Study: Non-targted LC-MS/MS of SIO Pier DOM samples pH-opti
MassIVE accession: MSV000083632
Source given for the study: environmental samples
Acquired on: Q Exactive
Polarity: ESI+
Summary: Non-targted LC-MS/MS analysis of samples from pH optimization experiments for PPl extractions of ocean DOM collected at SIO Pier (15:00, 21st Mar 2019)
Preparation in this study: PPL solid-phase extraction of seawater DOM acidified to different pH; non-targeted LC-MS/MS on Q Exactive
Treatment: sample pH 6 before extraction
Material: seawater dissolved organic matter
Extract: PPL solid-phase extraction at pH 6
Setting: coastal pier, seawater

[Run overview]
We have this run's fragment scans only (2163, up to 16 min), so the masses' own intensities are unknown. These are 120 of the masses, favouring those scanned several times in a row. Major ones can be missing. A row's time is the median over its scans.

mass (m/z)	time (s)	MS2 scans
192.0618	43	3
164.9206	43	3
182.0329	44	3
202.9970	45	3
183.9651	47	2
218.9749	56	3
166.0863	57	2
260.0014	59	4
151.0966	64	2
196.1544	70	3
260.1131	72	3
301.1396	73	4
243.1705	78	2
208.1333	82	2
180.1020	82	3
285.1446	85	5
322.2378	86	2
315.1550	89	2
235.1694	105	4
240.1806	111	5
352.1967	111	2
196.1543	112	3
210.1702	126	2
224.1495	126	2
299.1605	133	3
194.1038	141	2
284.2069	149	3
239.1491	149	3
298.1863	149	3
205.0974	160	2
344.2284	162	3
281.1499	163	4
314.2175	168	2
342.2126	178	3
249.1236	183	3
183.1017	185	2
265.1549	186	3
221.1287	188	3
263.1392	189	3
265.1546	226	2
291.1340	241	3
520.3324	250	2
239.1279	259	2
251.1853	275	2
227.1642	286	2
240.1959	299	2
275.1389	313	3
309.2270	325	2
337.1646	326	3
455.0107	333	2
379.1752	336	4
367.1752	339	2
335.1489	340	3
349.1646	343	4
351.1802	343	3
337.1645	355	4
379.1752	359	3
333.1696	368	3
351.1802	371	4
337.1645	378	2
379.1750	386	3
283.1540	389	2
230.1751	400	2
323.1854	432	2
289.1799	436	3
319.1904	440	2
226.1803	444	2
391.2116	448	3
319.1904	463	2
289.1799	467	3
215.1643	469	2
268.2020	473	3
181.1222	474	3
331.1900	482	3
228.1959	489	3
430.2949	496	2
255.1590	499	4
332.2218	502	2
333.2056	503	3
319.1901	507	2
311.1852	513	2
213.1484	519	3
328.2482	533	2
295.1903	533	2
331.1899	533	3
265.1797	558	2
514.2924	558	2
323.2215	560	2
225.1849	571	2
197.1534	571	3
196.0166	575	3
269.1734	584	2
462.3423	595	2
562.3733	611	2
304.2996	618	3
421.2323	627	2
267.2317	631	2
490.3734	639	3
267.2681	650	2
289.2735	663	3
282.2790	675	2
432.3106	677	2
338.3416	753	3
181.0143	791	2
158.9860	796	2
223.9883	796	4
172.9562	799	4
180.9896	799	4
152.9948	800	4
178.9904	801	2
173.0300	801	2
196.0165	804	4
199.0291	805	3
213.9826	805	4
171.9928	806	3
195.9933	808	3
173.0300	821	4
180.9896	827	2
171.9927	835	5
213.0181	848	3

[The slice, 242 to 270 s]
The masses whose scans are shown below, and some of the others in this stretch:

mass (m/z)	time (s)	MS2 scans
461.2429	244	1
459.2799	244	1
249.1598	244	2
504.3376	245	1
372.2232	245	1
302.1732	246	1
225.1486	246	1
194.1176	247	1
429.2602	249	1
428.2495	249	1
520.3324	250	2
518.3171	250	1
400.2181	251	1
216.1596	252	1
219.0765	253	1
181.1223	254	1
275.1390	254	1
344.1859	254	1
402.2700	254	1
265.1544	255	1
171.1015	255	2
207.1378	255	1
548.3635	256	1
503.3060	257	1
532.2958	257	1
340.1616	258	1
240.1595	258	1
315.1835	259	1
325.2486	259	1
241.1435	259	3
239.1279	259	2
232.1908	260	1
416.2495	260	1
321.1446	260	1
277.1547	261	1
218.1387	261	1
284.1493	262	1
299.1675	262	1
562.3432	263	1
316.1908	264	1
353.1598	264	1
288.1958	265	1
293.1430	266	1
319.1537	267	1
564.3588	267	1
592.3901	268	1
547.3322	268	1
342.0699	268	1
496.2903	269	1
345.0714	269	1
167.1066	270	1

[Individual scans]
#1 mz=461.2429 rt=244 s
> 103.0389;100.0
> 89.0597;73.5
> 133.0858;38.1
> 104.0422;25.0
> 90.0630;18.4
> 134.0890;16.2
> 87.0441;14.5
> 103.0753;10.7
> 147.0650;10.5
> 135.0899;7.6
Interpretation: By mass alone: 147.0650 C6H11O4+, 133.0858 C6H13O3+, 103.0753 C5H11O2+, 103.0389 C4H7O3+, 89.0597 C4H9O2+, 87.0441 C4H7O2+. Commonly read as 133.0858 (polyethylene glycol unit), 89.0597 (polyethylene glycol unit), though other structures fit. Formula candidates: C20H37N4O6S+ 0.15.

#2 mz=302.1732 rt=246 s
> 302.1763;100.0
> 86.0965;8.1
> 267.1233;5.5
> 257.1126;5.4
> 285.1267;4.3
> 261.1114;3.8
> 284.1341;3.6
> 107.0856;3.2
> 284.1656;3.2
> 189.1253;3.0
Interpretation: By mass alone: 107.0856 C8H11+, 86.0965 C5H12N+. Commonly read as 86.0965 (leucine or isoleucine immonium), though other structures fit.

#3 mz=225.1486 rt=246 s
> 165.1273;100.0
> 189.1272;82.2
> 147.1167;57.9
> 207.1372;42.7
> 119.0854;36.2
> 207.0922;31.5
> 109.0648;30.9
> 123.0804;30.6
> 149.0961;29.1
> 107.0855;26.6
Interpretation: Composition C13H21O3+; not identified further.
Assigned peaks: 107.0855 C8H11+ | 109.0648 C7H9O+ | 119.0854 C9H11+ | 123.0804 C8H11O+ | 147.1167 C11H15+ (loss of C2H6O3) | 149.0961 C10H13O+ (loss of C3H8O2) | 165.1273 C11H17O+ (loss of C2H4O2) | 189.1272 C13H17O+ (loss of 2 H2O) | 207.1372 C13H19O2+ (loss of H2O)

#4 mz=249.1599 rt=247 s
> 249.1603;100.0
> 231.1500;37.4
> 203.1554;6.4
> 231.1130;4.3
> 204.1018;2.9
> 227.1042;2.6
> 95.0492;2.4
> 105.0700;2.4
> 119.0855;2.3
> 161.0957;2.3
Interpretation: Composition C14H21N2O2+; not identified further.

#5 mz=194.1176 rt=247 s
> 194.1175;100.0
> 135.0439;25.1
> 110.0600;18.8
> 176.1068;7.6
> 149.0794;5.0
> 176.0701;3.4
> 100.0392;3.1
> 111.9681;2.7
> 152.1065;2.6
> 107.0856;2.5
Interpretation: Composition C11H16NO2+; not identified further.
Assigned peaks: 100.0392 C4H6NO2+ (loss of C7H10) | 107.0856 C8H11+ (loss of C3H5NO2) | 110.0600 C6H8NO+ (loss of C5H8O) | 135.0439 C8H7O2+ (loss of C3H9N) | 152.1065 C9H14NO+ (loss of C2H2O) | 176.1068 C11H14NO+ (loss of H2O) | 194.1175 C11H16NO2+ (precursor)

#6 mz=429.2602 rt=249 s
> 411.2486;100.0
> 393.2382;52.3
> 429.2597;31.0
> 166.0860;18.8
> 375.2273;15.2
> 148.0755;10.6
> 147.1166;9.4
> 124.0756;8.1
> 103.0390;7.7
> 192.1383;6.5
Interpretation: C21H37N2O7+; most likely C21H36N2O7 as [M+H]+. No structure assigned.
Assigned peaks: 103.0390 C4H7O3+ | 124.0756 C7H10NO+ | 147.1166 C11H15+ | 148.0755 C9H10NO+ | 166.0860 C9H12NO2+ | 192.1383 C12H18NO+ | 375.2273 C21H31N2O4+ (loss of 3 H2O) | 393.2382 C21H33N2O5+ (loss of 2 H2O) | 411.2486 C21H35N2O6+ (loss of H2O) | 429.2597 C21H37N2O7+ (precursor)

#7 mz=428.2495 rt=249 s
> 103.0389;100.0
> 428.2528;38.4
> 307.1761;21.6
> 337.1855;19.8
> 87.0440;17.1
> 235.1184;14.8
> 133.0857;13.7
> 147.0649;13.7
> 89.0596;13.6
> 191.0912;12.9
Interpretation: Mass differences fit C3H9NO2 to 337.1855. By mass alone: 147.0649 C6H11O4+, 133.0857 C6H13O3+, 103.0389 C4H7O3+, 89.0596 C4H9O2+, 87.0440 C4H7O2+. Formula candidates: C18H38NO10+ 0.22.

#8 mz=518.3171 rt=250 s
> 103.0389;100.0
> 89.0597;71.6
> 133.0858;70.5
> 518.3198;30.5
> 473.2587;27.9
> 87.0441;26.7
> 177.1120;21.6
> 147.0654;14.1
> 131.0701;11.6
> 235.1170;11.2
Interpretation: C22H48NO12+; most likely C22H44O12 as [M+NH4]+. No structure assigned.
Assigned peaks: 87.0441 C4H7O2+ | 89.0597 C4H9O2+ | 103.0389 C4H7O3+ | 131.0701 C6H11O3+ | 133.0858 C6H13O3+ | 147.0654 C6H11O4+ | 177.1120 C8H17O4+ | 235.1170 C10H19O6+ | 473.2587 C20H41O12+ (loss of C2H7N) | 518.3198 C22H48NO12+ (precursor)
Structure candidates for C22H44O12 [M+NH4]+, most likely first: CCOC(=O)COCCOCCOCCOCCOCCOCCOCCOCCOCCO (in silico) 0.20 | COC(=O)CCOCCOCCOCCOCCOCCOCCOCCOCCOCCO 0.03 | something else 0.77

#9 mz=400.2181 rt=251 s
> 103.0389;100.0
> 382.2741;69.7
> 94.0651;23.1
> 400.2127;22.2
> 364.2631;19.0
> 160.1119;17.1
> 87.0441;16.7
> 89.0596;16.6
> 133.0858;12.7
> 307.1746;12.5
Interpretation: By mass alone: 160.1119 C11H14N+, 133.0858 C6H13O3+, 103.0389 C4H7O3+, 94.0651 C6H8N+, 89.0596 C4H9O2+, 87.0441 C4H7O2+. Commonly read as 89.0596 (polyethylene glycol unit), though other structures fit.

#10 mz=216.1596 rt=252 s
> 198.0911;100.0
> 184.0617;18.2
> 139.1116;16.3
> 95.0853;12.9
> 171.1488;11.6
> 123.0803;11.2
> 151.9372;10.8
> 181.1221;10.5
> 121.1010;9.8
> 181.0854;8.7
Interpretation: Ion formula probably C11H22NO3+.

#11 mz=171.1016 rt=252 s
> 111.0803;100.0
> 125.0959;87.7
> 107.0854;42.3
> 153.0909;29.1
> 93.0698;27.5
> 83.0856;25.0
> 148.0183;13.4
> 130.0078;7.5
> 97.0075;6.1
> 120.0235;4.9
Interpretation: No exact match. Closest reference: 3-phenyllactic acid, O=C(O)C(O)Cc1ccccc1 ([M+H]+ 167.0703), shifted by +4.0313 (+H4). 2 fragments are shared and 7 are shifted. Formula C9H14O3, [M+H]+. Reads as four more hydrogens. The scaffold is a hypothesis.
Assigned peaks: 83.0856 C6H11+ (loss of C3H4O3) | 93.0698 C7H9+ (loss of C2H6O3) | 107.0854 C8H11+ (loss of CH2O2 + H2O) | 111.0803 C7H11O+ (loss of C2H4O2) | 125.0959 C8H13O+ (loss of CH2O2) | 153.0909 C9H13O2+ (loss of H2O)

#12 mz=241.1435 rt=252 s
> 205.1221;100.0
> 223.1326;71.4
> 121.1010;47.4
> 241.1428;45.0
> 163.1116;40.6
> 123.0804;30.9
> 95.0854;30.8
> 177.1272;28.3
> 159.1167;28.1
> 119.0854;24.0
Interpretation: Composition C13H21O4+; not identified further.
Assigned peaks: 95.0854 C7H11+ | 119.0854 C9H11+ | 121.1010 C9H13+ | 123.0804 C8H11O+ | 159.1167 C12H15+ | 163.1116 C11H15O+ (loss of C2H6O3) | 177.1272 C12H17O+ (loss of CH2O2 + H2O) | 205.1221 C13H17O2+ (loss of 2 H2O) | 223.1326 C13H19O3+ (loss of H2O) | 241.1428 C13H21O4+ (precursor)

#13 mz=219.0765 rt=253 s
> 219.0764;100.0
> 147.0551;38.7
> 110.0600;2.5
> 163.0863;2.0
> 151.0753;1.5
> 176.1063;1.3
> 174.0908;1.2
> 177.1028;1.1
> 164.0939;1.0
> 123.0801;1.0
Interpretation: Tentatively O=C(O)CCn1cnc2ccccc2c1=O or a related isomer (C11H10N2O3, [M+H]+). Class: Diazanaphthalenes.
Assigned peaks: 110.0600 C6H8NO+ | 147.0551 C8H7N2O+ (loss of C3H4O2) | 163.0863 C9H11N2O+ (loss of C2O2) | 219.0764 C11H11N2O3+ (precursor)
Structure candidates for C11H10N2O3 [M+H]+, most likely first: O=C(O)CCn1cnc2ccccc2c1=O 0.13 | something else 0.87

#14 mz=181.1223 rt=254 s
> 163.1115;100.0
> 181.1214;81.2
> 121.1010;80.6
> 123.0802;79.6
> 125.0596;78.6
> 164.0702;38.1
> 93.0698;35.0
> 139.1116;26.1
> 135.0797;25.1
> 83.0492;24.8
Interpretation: Composition C11H17O2+; not identified further.
Assigned peaks: 83.0492 C5H7O+ (loss of C6H10O) | 93.0698 C7H9+ (loss of C4H8O2) | 121.1010 C9H13+ (loss of C2H4O2) | 123.0802 C8H11O+ (loss of C3H6O) | 125.0596 C7H9O2+ (loss of C4H8) | 135.0797 C9H11O+ (loss of C2H6O) | 139.1116 C9H15O+ (loss of C2H2O) | 163.1115 C11H15O+ (loss of H2O) | 181.1214 C11H17O2+ (precursor)

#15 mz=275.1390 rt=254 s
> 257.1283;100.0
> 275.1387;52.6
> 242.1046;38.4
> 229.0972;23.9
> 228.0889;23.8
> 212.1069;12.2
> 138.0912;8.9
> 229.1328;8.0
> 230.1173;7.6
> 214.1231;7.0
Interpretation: Composition C15H19N2O3+; not identified further.
Assigned peaks: 138.0912 C8H12NO+ | 212.1069 C14H14NO+ (loss of CH5NO2) | 214.1231 C14H16NO+ (loss of CH3NO2) | 228.0889 C13H12N2O2+• | 229.0972 C13H13N2O2+ (loss of C2H6O) | 229.1328 C14H17N2O+ (loss of CH2O2) | 230.1173 C14H16NO2+ (loss of CH3NO) | 242.1046 C14H14N2O2+• | 257.1283 C15H17N2O2+ (loss of H2O) | 275.1387 C15H19N2O3+ (precursor)

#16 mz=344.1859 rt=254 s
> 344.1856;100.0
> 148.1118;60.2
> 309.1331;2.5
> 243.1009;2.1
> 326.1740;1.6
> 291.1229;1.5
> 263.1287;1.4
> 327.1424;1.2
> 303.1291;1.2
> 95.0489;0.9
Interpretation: Ion formula probably C20H26NO4+.
Assigned peaks: 148.1118 C10H14N+ | 344.1856 C20H26NO4+ (precursor)

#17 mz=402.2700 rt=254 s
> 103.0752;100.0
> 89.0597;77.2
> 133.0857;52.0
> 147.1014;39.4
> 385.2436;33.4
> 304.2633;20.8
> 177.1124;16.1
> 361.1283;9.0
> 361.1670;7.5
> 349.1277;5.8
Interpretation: [M+NH4]+ of C17H36O9, probably COCCOCCOCCOCCOCCOCCOCCOCCO. Class: Organooxygen compounds.
Assigned peaks: 89.0597 C4H9O2+ | 103.0752 C5H11O2+ (*CCOCCOC) | 133.0857 C6H13O3+ | 147.1014 C7H15O3+ (*CCOCCOCCOC) | 177.1124 C8H17O4+ | 385.2436 C17H37O9+ (loss of NH3)
Structure candidates for C17H36O9 [M+NH4]+, most likely first: COCCOCCOCCOCCOCCOCCOCCOCCO 0.73 | something else 0.27

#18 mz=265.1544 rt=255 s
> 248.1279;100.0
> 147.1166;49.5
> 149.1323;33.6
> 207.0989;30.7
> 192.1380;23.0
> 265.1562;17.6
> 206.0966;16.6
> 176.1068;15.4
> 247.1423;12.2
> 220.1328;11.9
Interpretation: Composition C14H21N2O3+; not identified further.
Assigned peaks: 147.1166 C11H15+ | 149.1323 C11H17+ | 176.1068 C11H14NO+ (loss of C3H7NO2) | 192.1380 C12H18NO+ (loss of C2H3NO2) | 220.1328 C13H18NO2+ (loss of CH3NO) | 248.1279 C14H18NO3+ (loss of NH3) | 265.1562 C14H21N2O3+ (precursor)

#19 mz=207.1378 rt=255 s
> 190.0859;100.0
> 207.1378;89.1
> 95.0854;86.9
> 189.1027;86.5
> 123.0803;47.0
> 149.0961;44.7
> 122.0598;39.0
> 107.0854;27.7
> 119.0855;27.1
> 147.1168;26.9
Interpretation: Composition C13H19O2+; not identified further.
Assigned peaks: 95.0854 C7H11+ | 107.0854 C8H11+ | 119.0855 C9H11+ (loss of C4H8O2) | 123.0803 C8H11O+ (loss of C5H8O) | 147.1168 C11H15+ (loss of C2H4O2) | 149.0961 C10H13O+ (loss of C3H6O) | 207.1378 C13H19O2+ (precursor)

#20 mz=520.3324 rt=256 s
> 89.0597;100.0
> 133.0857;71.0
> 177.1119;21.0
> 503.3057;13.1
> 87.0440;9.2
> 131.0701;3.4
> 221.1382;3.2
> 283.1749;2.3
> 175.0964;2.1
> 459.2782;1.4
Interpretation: [M+NH4]+, C22H46O12, C(CO)OCCOCCOCCOCCOCCOCCOCCOCCOCCOCCO, undecaethylene glycol [level 2] A positional isomer or stereoisomer could give the same spectrum.
Assigned peaks: 87.0440 C4H7O2+ | 89.0597 C4H9O2+ (*CCOCCO) | 131.0701 C6H11O3+ | 133.0857 C6H13O3+ (*CCOCCOCCO) | 175.0964 C8H15O4+ | 177.1119 C8H17O4+ (*CCOCCOCCOCCO) | 221.1382 C10H21O5+ (*CCOCCOCCOCCOCCO) | 503.3057 C22H47O12+ (loss of NH3)

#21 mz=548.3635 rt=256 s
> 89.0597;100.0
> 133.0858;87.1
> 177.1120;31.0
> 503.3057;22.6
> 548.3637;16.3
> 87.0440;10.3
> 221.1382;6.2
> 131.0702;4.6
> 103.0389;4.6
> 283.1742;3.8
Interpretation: C24H54NO12+; most likely C24H50O12 as [M+NH4]+. No structure assigned.
Assigned peaks: 87.0440 C4H7O2+ | 89.0597 C4H9O2+ | 103.0389 C4H7O3+ | 131.0702 C6H11O3+ | 133.0858 C6H13O3+ | 177.1120 C8H17O4+ | 221.1382 C10H21O5+ | 503.3057 C22H47O12+ (loss of C2H7N) | 548.3637 C24H54NO12+ (precursor)
Structure candidates for C24H50O12 [M+NH4]+, most likely first: CCOCCOCCOCCOCCOCCOCCOCCOCCOCCOCCOCCO (in silico) 0.13 | something else 0.87

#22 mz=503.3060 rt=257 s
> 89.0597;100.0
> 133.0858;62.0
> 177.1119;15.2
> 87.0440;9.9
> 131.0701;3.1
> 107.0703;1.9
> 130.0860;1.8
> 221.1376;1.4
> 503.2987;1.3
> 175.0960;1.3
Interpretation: C22H46O12, seen as [M+H]+. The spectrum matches undecaethylene glycol, OCCOCCOCCOCCOCCOCCOCCOCCOCCOCCOCCO (MSI level 2). Regioisomers cannot be ruled out by MS2. Compound class: Organooxygen compounds.
Assigned peaks: 87.0440 C4H7O2+ | 89.0597 C4H9O2+ (*CCOCCO) | 107.0703 C4H11O3+ (*OCCOCCO) | 131.0701 C6H11O3+ | 133.0858 C6H13O3+ (*CCOCCOCCO) | 175.0960 C8H15O4+ | 177.1119 C8H17O4+ (*CCOCCOCCOCCO) | 221.1376 C10H21O5+ (*CCOCCOCCOCCOCCO)

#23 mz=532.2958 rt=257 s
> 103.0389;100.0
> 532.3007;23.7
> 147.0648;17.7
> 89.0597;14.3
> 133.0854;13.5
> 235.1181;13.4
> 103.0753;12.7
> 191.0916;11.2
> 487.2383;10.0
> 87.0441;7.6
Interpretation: C22H46NO13+; most likely C22H42O13 as [M+NH4]+. No structure assigned. Class: Carboxylic acids and derivatives.
Assigned peaks: 87.0441 C4H7O2+ | 89.0597 C4H9O2+ | 103.0389 C4H7O3+ | 103.0753 C5H11O2+ | 133.0854 C6H13O3+ | 147.0648 C6H11O4+ | 191.0916 C8H15O5+ | 235.1181 C10H19O6+ | 487.2383 C20H39O13+ (loss of C2H7N) | 532.3007 C22H46NO13+ (precursor)
Structure candidates for C22H42O13 [M+NH4]+, most likely first: COC(=O)CCOCCOCCOCCOCCOCCOCCOCCOCCOCC(=O)O 0.17 | O=CCOCCOCCOCCOCCOCCOCCOCCOCCOCCOCC(=O)O 0.17 | COC(=O)COCCOCCOCCOCCOCCOCCOCCOCCOCC(=O)OC 0.06 | CC(=O)OCCOCCOCCOCCOCCOCCOCCOCCOCCOCC(=O)O 0.06 | something else 0.54

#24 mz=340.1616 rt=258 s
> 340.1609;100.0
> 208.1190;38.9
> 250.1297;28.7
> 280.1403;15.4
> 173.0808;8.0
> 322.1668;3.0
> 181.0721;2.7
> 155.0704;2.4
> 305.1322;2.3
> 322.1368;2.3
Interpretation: Mass differences fit C2H4O2 to 280.1403, C5H8O4 to 208.1190. By mass alone: 173.0808 C8H13O4+, 155.0704 C8H11O3+.

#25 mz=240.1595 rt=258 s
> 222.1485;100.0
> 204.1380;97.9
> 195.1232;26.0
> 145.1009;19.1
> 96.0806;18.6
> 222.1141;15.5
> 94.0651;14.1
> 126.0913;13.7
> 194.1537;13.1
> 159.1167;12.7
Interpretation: Composition C13H22NO3+; not identified further.
Assigned peaks: 94.0651 C6H8N+ | 96.0806 C6H10N+ | 126.0913 C7H12NO+ | 145.1009 C11H13+ | 159.1167 C12H15+ | 194.1537 C12H20NO+ (loss of CH2O2) | 204.1380 C13H18NO+ (loss of 2 H2O) | 222.1485 C13H20NO2+ (loss of H2O)

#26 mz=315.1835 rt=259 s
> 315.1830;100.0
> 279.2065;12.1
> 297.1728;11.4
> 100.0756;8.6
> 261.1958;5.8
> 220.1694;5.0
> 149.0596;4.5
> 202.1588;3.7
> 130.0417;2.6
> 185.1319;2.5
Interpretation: Mass differences fit H2O to 297.1728, HCl to 279.2065. By mass alone: 100.0756 C5H10NO+. Formula candidates: C16H28ClN2O2+ 0.13.

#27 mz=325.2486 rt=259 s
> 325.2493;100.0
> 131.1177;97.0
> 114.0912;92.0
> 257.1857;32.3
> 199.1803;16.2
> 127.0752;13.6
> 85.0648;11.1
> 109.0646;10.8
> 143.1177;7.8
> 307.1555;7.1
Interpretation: Composition C18H33N2O3+; not identified further.
Assigned peaks: 85.0648 C5H9O+ | 109.0646 C7H9O+ | 114.0912 C6H12NO+ | 127.0752 C7H11O2+ | 131.1177 C6H15N2O+ | 143.1177 C7H15N2O+ | 199.1803 C11H23N2O+ | 257.1857 C13H25N2O3+ (loss of C5H8) | 325.2493 C18H33N2O3+ (precursor)

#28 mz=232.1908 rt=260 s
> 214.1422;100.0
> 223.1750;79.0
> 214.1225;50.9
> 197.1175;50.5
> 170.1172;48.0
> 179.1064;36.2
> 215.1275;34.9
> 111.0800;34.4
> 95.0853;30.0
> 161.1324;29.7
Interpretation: Ion formula probably C12H26NO3+. This spectrum alone may not be enough to confirm it.
Assigned peaks: 95.0853 C7H11+ | 111.0800 C7H11O+ | 161.1324 C12H17+ | 170.1172 C9H16NO2+

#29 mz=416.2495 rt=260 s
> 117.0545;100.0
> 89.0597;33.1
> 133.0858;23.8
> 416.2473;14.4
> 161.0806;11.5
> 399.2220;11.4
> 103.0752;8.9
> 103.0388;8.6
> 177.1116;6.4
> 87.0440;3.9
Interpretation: Tentatively COC(=O)COCCOCCOCCOCCOCCOCCOCCO or a related isomer (C17H34O10, [M+NH4]+). Class: Carboxylic acids and derivatives.
Assigned peaks: 89.0597 C4H9O2+ | 103.0388 C4H7O3+ | 103.0752 C5H11O2+ | 117.0545 C5H9O3+ | 133.0858 C6H13O3+ | 161.0806 C7H13O4+ | 177.1116 C8H17O4+ | 399.2220 C17H35O10+ (loss of NH3) | 416.2473 C17H38NO10+ (precursor)
Structure candidates for C17H34O10 [M+NH4]+, most likely first: COC(=O)COCCOCCOCCOCCOCCOCCOCCO 0.38 | something else 0.62

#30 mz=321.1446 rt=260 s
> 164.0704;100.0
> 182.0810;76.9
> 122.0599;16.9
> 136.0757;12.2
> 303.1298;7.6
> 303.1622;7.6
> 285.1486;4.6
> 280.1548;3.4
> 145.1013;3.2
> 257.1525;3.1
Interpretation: Composition C16H21N2O5+; not identified further.
Assigned peaks: 122.0599 C7H8NO+ | 136.0757 C8H10NO+ | 164.0704 C9H10NO2+ | 182.0810 C9H12NO3+

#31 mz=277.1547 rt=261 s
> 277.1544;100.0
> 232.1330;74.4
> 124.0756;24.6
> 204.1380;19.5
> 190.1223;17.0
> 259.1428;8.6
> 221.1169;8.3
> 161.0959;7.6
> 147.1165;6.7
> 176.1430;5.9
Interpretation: C15H21N2O3+; most likely C15H20N2O3 as [M+H]+. No structure assigned.
Assigned peaks: 124.0756 C7H10NO+ | 147.1165 C11H15+ | 161.0959 C11H13O+ | 176.1430 C12H18N+ | 190.1223 C12H16NO+ (loss of C3H5NO2) | 204.1380 C13H18NO+ (loss of C2H3NO2) | 221.1169 C13H17O3+ (loss of C2H4N2) | 232.1330 C14H18NO2+ (loss of CH3NO) | 277.1544 C15H21N2O3+ (precursor)

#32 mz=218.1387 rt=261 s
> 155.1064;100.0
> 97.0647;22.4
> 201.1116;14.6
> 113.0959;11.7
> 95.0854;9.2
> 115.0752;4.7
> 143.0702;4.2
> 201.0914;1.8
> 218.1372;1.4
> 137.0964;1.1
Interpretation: Composition C10H20NO4+; not identified further.
Assigned peaks: 95.0854 C7H11+ | 97.0647 C6H9O+ | 113.0959 C7H13O+ | 115.0752 C6H11O2+ | 143.0702 C7H11O3+ (loss of C3H9NO) | 155.1064 C9H15O2+ (loss of CH5NO2) | 201.1116 C10H17O4+ (loss of NH3) | 218.1372 C10H20NO4+ (precursor)

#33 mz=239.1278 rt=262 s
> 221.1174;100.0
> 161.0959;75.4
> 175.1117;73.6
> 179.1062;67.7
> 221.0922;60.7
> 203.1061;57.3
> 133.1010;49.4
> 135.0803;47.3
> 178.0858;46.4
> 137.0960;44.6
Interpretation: Level 3: related to the [M+H-H2O]+ ion of artemisinin, CC1CCC2C(C)C(=O)OC3OC4(C)CCC1C32OO4, with -C2H2 (-26.0157 Da). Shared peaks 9, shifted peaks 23. Ion formula C13H19O4+. The scaffold is a hypothesis.
Assigned peaks: 133.1010 C10H13+ | 135.0803 C9H11O+ | 137.0960 C9H13O+ | 161.0959 C11H13O+ (loss of C2H6O3) | 175.1117 C12H15O+ (loss of CH2O2 + H2O) | 179.1062 C11H15O2+ (loss of C2H4O2) | 203.1061 C13H15O2+ (loss of 2 H2O) | 221.1174 C13H17O3+ (loss of H2O)

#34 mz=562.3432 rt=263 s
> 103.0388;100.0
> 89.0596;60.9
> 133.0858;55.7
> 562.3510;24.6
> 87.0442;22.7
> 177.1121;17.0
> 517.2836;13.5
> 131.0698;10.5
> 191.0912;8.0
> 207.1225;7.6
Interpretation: C24H52NO13+; most likely C24H48O13 as [M+NH4]+. No structure assigned. Class: Carboxylic acids and derivatives.
Assigned peaks: 87.0442 C4H7O2+ | 89.0596 C4H9O2+ | 103.0388 C4H7O3+ | 131.0698 C6H11O3+ | 133.0858 C6H13O3+ | 177.1121 C8H17O4+ | 191.0912 C8H15O5+ | 207.1225 C9H19O5+ | 517.2836 C22H45O13+ (loss of C2H7N)
Structure candidates for C24H48O13 [M+NH4]+, most likely first: CCOC(=O)COCCOCCOCCOCCOCCOCCOCCOCCOCCOCCO (in silico) 0.19 | COC(=O)CCOCCOCCOCCOCCOCCOCCOCCOCCOCCOCCO 0.03 | something else 0.78

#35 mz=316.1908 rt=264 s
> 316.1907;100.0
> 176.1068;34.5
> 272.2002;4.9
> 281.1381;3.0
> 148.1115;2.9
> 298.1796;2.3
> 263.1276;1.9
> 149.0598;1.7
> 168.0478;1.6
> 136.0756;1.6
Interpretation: Composition C19H26NO3+; not identified further.
Assigned peaks: 136.0756 C8H10NO+ | 148.1115 C10H14N+ | 149.0598 C9H9O2+ | 176.1068 C11H14NO+ | 272.2002 C18H26NO+ (loss of CO2) | 298.1796 C19H24NO2+ (loss of H2O) | 316.1907 C19H26NO3+ (precursor)

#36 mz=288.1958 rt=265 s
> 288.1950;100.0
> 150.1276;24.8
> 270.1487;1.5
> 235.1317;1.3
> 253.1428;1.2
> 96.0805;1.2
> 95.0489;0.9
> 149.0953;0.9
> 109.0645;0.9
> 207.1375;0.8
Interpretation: Composition C18H26NO2+; not identified further.
Assigned peaks: 96.0805 C6H10N+ | 150.1276 C10H16N+ | 288.1950 C18H26NO2+ (precursor)

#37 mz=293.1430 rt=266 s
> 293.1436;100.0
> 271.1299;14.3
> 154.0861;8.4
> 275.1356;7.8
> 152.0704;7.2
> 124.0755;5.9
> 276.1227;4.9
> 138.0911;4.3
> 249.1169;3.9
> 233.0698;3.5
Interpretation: By mass alone: 138.0911 C8H12NO+, 124.0755 C7H10NO+.

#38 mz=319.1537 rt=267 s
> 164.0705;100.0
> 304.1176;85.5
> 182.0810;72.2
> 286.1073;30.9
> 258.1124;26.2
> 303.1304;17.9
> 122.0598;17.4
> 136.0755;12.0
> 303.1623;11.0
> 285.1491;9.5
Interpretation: Likely calcium adduct ion: CaC13H26N3O2Na+.

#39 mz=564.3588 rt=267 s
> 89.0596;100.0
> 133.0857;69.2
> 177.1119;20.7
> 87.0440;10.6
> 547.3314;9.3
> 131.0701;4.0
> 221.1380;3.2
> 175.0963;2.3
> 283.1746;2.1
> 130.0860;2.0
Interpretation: Neutral formula C24H50O13 ([M+NH4]+); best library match dodecaethylene glycol, SMILES OCCOCCOCCOCCOCCOCCOCCOCCOCCOCCOCCOCCO. Belongs to Organic oxygen compounds / Organooxygen compounds.
Assigned peaks: 87.0440 C4H7O2+ | 89.0596 C4H9O2+ (*CCOCCO) | 131.0701 C6H11O3+ | 133.0857 C6H13O3+ (*CCOCCOCCO) | 175.0963 C8H15O4+ | 177.1119 C8H17O4+ (*CCOCCOCCOCCO) | 221.1380 C10H21O5+ (*CCOCCOCCOCCOCCO) | 547.3314 C24H51O13+ (loss of NH3)

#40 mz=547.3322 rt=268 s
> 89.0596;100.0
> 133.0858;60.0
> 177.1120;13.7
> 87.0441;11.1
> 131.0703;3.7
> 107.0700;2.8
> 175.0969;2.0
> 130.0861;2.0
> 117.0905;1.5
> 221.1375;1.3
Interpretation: Appears at about the same time as scan 39, and together they fit one molecule, C24H50O13, as [M+NH4]+ there and [M+H]+ here. [M+H]+ of C24H50O13, probably dodecaethylene glycol, OCCOCCOCCOCCOCCOCCOCCOCCOCCOCCOCCOCCO. Class: Organooxygen compounds.
Assigned peaks: 87.0441 C4H7O2+ | 89.0596 C4H9O2+ (*CCOCCO) | 133.0858 C6H13O3+ (*CCOCCOCCO) | 177.1120 C8H17O4+ (*CCOCCOCCOCCO)
Structure candidates for C24H50O13 [M+H]+, most likely first: dodecaethylene glycol, OCCOCCOCCOCCOCCOCCOCCOCCOCCOCCOCCOCCO 0.84 | something else 0.16

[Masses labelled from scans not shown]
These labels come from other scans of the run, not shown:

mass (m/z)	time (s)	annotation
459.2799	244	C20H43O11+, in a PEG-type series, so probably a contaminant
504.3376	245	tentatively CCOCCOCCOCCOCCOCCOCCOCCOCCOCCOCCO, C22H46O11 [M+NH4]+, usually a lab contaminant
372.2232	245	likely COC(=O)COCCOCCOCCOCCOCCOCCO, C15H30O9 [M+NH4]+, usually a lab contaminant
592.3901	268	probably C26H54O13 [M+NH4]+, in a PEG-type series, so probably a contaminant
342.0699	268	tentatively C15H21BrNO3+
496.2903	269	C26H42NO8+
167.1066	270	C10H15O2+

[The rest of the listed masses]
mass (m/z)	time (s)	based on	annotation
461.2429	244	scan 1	not assigned
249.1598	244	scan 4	probably C14H21N2O2+
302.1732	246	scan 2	not assigned
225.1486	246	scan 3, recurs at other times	C13H21O3+ (perhaps background, or a peak's tail)
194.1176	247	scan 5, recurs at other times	C11H16NO2+ (perhaps background, or a peak's tail)
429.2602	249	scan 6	probably C21H36N2O7 [M+H]+
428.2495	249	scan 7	not assigned
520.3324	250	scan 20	putatively undecaethylene glycol, C22H46O12 [M+NH4]+, usually a lab contaminant
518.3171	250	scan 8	probably C22H44O12 [M+NH4]+, in a PEG-type series, so probably a contaminant
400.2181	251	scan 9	not assigned
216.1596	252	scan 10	tentatively C11H22NO3+
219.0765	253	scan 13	tentatively O=C(O)CCn1cnc2ccccc2c1=O or an isomer, C11H10N2O3 [M+H]+
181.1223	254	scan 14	C11H17O2+
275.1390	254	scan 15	C15H19N2O3+
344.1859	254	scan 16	tentatively C20H26NO4+
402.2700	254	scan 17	likely COCCOCCOCCOCCOCCOCCOCCOCCO, C17H36O9 [M+NH4]+, usually a lab contaminant
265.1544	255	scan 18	C14H21N2O3+
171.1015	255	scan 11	probably C9H14O3 [M+H]+
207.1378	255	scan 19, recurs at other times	C13H19O2+ (perhaps background, or a peak's tail)
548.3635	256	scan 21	probably C24H50O12 [M+NH4]+, in a PEG-type series, so probably a contaminant
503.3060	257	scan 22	putatively undecaethylene glycol, C22H46O12 [M+H]+, usually a lab contaminant
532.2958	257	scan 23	probably C22H42O13 [M+NH4]+
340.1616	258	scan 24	not assigned
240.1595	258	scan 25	C13H22NO3+
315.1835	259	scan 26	not assigned
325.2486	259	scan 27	C18H33N2O3+
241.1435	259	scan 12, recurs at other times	C13H21O4+ (perhaps background, or a peak's tail)
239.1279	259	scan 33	C13H19O4+
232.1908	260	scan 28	tentatively C12H26NO3+
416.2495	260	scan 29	tentatively COC(=O)COCCOCCOCCOCCOCCOCCOCCO or an isomer, C17H34O10 [M+NH4]+, usually a lab contaminant
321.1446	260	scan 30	C16H21N2O5+
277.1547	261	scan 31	probably C15H20N2O3 [M+H]+
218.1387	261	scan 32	C10H20NO4+
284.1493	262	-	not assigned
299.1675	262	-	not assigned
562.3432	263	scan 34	probably C24H48O13 [M+NH4]+, in a PEG-type series, so probably a contaminant
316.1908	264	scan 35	C19H26NO3+
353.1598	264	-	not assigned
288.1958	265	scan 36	C18H26NO2+
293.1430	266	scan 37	not assigned
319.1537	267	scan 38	probably a calcium adduct ion
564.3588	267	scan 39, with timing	probably [M+NH4]+ of the molecule that gives 547.3322 (likely dodecaethylene glycol), usually a lab contaminant
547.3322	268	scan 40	likely dodecaethylene glycol, C24H50O13 [M+H]+, usually a lab contaminant
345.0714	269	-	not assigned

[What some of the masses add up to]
- At 268 s, 2 masses probably come from one molecule, likely dodecaethylene glycol (C24H50O13), usually a lab contaminant: 547.3322 [M+H]+ and 564.3588 [M+NH4]+.